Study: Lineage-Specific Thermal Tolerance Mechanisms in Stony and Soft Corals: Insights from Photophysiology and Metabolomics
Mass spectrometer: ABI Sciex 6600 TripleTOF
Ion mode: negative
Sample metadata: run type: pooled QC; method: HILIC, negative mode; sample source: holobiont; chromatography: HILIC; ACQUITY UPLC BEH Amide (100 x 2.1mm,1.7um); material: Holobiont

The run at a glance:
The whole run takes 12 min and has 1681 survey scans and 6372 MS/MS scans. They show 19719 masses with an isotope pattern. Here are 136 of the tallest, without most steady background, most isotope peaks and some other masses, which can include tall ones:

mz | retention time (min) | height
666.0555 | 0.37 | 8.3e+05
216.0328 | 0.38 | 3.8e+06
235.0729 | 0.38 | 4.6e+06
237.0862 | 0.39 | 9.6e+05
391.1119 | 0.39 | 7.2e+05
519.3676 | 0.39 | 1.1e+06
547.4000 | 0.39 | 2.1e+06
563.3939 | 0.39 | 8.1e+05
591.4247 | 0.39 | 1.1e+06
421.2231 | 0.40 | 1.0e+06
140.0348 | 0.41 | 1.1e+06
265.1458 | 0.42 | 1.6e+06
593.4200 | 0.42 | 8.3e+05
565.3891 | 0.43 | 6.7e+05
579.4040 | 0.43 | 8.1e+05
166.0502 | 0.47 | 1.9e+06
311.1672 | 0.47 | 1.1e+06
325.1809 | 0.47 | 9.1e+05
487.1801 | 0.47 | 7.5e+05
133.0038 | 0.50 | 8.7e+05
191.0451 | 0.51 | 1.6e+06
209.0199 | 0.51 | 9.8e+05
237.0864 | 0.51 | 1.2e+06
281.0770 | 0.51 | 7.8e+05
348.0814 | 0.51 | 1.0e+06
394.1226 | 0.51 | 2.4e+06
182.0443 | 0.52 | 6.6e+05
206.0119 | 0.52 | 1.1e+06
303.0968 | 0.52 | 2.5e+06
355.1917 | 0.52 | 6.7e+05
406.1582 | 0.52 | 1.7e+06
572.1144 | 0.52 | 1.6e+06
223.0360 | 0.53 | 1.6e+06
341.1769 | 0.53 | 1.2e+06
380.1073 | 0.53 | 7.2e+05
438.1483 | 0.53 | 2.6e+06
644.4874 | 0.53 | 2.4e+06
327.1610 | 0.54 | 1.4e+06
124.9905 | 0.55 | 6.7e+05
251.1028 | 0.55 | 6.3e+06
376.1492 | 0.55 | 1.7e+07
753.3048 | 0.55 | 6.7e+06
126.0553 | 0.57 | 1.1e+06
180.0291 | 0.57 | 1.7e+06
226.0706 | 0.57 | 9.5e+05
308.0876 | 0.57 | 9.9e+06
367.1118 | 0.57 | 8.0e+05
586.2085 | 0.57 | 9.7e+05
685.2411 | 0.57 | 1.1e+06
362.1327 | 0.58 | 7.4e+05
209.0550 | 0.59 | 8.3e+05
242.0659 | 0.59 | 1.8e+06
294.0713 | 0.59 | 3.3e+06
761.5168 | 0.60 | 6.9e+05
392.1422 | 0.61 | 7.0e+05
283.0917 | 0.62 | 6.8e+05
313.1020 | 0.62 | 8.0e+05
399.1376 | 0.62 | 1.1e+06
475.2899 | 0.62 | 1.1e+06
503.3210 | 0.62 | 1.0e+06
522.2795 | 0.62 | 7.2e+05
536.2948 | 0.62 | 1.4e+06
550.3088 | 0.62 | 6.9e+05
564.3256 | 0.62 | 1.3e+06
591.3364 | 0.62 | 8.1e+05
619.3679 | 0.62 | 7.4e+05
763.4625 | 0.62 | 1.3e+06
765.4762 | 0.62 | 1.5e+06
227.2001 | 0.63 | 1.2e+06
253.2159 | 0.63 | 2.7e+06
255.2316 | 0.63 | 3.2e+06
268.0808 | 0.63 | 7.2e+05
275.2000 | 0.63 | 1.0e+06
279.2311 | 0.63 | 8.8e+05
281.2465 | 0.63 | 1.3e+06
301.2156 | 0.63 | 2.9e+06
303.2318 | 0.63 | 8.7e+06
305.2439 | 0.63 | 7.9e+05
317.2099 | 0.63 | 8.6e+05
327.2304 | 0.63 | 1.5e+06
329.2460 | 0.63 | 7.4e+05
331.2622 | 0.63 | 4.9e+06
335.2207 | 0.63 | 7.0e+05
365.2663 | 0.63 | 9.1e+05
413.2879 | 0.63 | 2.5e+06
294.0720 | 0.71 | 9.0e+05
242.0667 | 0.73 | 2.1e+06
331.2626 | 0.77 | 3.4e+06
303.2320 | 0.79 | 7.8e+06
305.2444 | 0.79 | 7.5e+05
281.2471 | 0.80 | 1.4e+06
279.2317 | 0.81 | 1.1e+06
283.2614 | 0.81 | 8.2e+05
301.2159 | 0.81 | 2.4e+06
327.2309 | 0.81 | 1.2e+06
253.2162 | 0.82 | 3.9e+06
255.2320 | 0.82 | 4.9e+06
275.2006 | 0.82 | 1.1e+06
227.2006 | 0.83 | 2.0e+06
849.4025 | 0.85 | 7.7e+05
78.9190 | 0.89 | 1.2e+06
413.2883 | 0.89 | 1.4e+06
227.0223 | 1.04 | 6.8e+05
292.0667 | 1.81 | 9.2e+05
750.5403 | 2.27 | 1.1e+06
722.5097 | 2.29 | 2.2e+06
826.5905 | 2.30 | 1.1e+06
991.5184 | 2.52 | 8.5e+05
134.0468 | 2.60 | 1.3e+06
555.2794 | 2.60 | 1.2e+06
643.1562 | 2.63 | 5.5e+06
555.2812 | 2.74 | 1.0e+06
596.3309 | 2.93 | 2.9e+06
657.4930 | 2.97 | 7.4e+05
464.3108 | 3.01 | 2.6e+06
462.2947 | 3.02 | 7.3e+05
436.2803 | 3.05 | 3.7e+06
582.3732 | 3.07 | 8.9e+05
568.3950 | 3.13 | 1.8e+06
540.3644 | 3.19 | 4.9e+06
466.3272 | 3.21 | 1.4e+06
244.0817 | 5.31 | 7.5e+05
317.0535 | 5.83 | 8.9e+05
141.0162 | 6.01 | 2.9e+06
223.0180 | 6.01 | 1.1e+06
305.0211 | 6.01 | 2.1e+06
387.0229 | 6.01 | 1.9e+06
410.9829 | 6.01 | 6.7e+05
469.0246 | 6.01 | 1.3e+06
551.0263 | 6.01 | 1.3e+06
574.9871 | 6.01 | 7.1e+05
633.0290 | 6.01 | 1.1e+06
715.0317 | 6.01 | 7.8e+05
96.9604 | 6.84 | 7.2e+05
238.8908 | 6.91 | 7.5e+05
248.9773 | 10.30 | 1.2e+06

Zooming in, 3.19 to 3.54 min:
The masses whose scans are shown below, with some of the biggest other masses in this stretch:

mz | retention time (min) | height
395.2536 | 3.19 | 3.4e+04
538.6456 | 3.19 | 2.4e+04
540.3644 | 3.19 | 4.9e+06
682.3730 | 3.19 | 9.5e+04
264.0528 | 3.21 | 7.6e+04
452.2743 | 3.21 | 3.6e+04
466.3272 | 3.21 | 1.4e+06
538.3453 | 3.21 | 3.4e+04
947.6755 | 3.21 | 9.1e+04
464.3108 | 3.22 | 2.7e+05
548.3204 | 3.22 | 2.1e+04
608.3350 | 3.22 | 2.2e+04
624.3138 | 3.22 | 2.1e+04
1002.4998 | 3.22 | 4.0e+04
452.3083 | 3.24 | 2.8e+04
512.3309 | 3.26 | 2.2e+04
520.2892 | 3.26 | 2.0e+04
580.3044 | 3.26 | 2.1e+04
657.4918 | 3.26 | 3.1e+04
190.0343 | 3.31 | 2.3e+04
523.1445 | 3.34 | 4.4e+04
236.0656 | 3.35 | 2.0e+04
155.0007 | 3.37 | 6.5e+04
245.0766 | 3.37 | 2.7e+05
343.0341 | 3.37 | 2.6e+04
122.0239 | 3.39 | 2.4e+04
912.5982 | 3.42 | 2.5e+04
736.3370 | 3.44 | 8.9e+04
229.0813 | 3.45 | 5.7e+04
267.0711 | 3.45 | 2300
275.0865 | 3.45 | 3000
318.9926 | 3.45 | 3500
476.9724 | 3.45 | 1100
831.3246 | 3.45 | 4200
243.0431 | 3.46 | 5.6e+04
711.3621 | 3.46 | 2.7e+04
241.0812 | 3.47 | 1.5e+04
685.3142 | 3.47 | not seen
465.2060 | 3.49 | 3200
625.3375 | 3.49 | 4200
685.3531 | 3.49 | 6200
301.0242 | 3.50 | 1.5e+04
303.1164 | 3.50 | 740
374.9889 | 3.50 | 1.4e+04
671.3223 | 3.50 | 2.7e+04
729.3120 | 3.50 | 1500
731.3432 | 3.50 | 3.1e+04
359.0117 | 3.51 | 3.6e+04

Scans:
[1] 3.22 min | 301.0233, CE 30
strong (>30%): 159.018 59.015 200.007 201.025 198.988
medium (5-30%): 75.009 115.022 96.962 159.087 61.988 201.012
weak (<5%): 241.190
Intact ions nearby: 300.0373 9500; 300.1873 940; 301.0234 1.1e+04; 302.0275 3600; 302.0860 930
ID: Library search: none. No formula scored well. Low-mass fragments fit 75.009 C2H3O3-, 59.015 C2H3O2-.

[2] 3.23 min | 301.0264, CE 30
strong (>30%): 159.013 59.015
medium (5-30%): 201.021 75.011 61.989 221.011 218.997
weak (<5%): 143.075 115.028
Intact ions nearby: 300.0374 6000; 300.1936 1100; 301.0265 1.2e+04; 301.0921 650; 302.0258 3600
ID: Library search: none. Ranked ion formulas (unconfirmed): C7H14N2O7PS-, score 0.20; C14H9N2O4S-, score 0.08. Low-mass fragments fit 59.015 C2H3O2-.

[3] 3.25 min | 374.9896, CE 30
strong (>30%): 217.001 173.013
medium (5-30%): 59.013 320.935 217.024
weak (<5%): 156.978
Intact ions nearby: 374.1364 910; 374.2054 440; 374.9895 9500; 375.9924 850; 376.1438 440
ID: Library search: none. Ranked ion formulas (unconfirmed): C8H12N2O11PS-, score 0.09. Low-mass fragments fit 59.013 C2H3O2-.

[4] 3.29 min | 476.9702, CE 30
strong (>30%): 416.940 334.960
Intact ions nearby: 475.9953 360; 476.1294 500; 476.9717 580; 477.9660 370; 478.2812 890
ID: Reads as inorganic or metal-containing ion. A better scan would help confirm this. Confidence 0.77. The spectrum may be mixed.

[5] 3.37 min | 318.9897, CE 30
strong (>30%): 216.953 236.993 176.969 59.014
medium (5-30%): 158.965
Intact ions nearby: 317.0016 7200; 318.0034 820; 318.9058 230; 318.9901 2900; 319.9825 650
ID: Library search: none. Ranked ion formulas (unconfirmed): C11H6ClF2N2O5-, score 0.24. Low-mass fragments fit 59.014 C2H3O2-.

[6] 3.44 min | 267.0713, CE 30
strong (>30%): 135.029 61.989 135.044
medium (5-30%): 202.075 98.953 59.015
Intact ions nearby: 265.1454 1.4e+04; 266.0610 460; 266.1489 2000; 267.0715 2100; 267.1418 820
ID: Ion formula C10H11N4O5-; adduct and structure open. A better scan would help confirm this. Confidence 0.97.
Annotated peaks: 59.015 C2H3O2-

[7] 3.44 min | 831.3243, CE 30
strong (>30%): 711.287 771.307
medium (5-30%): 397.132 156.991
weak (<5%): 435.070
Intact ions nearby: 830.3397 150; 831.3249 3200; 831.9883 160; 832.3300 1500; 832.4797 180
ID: Best ion formula, uncertain: C38H55O20-. A better scan would help confirm this. Confidence 0.81.
Annotated peaks: 711.287 C34H47O16- (C4H8O4 lost) | 771.307 C36H51O18- (C2H4O2 lost)

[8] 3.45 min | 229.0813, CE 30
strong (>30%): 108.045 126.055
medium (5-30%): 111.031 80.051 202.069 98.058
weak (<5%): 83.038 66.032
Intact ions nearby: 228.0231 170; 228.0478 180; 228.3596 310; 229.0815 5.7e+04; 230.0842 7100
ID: Best ion formula, uncertain: C9H13N2O5-. Confidence 0.51.
Annotated peaks: 80.051 C5H6N- (C4H7NO5 lost) | 108.045 C6H6NO- (C3H7NO4 lost) | 111.031 C2H7O5- (C7H6N2 lost) | 126.055 C6H8NO2- (C3H5NO3 lost)

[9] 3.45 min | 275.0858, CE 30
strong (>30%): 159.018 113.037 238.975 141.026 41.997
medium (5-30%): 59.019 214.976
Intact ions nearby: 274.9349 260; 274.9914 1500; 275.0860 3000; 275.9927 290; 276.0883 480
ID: Best ion formula, uncertain: C10H15N2O7-. Another ion of the same compound would help confirm this. Confidence 0.70.
Annotated peaks: 41.997 CNO- | 113.037 C4H5N2O2- (C6H10O5 lost)

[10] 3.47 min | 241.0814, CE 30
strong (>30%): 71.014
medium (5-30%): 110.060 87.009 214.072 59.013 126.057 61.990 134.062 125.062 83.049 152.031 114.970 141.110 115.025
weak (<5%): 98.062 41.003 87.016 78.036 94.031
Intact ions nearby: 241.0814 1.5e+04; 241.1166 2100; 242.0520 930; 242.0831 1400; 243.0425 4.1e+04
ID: Best ion formula, uncertain: C10H13N2O5-. Confidence 0.58.
Annotated peaks: 41.003 C2HO- | 59.013 C2H3O2- (C8H10N2O3 lost) | 71.014 C3H3O2- (C7H10N2O3 lost) | 78.036 C5H4N- (C5H9NO5 lost) | 83.049 C5H7O- (C5H6N2O4 lost) | 87.009 C3H3O3- (C7H10N2O2 lost) | 98.062 C5H8NO- (C5H5NO4 lost) | 110.060 C6H8NO- (C4H5NO4 lost) | 125.062 C7H9O2- (C3H4N2O3 lost) | 126.057 C6H8NO2- (C4H5NO3 lost) | 134.062 C8H8NO- (C2H5NO4 lost) | 214.072 C9H12NO5- (HCN lost)

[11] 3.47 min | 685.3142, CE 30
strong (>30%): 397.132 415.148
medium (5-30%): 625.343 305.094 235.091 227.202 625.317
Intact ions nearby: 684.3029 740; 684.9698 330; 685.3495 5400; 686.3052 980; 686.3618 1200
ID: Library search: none. Ranked ion formulas (unconfirmed): C37H50O10P-, score 0.31.

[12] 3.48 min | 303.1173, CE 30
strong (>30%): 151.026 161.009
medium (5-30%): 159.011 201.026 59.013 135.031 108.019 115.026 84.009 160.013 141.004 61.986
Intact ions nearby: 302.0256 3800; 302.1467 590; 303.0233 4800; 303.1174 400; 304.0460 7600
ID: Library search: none. No formula scored well. Low-mass fragments fit 84.009 C3H2NO2-, 59.013 C2H3O2-. The spectrum may be mixed.

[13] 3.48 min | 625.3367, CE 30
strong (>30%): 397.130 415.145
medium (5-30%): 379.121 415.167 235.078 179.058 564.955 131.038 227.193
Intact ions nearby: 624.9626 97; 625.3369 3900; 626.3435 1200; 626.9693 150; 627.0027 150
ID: Best ion formula, uncertain: C29H53O14-. A better scan would help confirm this. Confidence 0.69.
Annotated peaks: 179.058 C6H11O6- | 235.078 C16H11O2- | 379.121 C15H23O11- | 397.130 C15H25O12- | 415.145 C15H27O13-

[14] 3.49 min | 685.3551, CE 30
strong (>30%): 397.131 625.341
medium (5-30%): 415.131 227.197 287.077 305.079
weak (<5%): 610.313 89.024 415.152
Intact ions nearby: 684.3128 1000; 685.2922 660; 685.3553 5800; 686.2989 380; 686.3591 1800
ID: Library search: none. No formula scored well. Precursor loses C2H4O2 to 625.341.

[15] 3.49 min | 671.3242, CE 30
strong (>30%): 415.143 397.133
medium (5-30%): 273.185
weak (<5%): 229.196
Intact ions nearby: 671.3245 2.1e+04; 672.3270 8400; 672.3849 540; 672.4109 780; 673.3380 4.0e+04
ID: Best ion formula, uncertain: C33H51O14-.
Annotated peaks: 273.185 C18H25O2- | 397.133 C15H25O12- | 415.143 C15H27O13-

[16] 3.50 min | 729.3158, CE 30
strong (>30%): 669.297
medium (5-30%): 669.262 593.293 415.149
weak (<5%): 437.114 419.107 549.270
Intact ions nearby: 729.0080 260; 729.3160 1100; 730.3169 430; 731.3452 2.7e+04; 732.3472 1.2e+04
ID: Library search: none. Ranked ion formulas (unconfirmed): C44H45N2O8-, score 0.08. Precursor loses C2H4O2 to 669.297.

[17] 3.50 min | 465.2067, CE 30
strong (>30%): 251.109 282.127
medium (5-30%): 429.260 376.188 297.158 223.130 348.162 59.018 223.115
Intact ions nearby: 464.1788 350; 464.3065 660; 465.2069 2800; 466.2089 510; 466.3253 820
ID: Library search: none. Ranked ion formulas (unconfirmed): C19H33N2O11-, score 0.24.

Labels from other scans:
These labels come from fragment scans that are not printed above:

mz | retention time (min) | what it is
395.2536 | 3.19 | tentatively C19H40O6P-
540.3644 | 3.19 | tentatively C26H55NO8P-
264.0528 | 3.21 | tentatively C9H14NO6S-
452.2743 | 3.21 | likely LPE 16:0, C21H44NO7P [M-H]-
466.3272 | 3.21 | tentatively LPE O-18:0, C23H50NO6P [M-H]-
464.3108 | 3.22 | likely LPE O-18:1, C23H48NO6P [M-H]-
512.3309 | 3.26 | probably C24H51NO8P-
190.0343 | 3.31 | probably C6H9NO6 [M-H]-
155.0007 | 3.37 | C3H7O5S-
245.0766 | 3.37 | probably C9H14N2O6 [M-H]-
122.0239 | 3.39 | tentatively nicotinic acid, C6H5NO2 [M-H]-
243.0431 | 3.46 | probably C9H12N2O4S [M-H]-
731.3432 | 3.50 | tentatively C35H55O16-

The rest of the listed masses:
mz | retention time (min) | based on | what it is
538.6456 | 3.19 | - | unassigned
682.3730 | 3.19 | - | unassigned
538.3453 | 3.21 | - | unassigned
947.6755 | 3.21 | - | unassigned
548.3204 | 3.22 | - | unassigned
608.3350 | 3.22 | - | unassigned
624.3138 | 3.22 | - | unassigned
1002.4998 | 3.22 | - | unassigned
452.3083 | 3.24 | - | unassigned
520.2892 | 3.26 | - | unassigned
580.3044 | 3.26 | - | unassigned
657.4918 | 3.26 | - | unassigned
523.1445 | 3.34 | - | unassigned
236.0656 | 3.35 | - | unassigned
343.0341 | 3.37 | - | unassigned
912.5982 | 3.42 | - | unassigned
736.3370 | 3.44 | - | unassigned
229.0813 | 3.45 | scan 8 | tentatively C9H13N2O5-
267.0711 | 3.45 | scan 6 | probably C10H11N4O5-
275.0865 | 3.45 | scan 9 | tentatively C10H15N2O7-
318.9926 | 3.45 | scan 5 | unassigned
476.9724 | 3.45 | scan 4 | probably an inorganic or metal-containing ion
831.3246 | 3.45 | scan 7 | tentatively C38H55O20-
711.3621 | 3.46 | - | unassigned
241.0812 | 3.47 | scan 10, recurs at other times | tentatively C10H13N2O5- (perhaps background, or a peak's tail)
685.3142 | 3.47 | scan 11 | unassigned
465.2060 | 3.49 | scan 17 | unassigned
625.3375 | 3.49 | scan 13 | tentatively C29H53O14-
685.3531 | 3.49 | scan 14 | unassigned
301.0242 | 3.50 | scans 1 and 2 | unassigned
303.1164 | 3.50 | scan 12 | unassigned
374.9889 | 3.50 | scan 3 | unassigned
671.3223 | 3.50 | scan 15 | tentatively C33H51O14-
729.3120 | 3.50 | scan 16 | unassigned
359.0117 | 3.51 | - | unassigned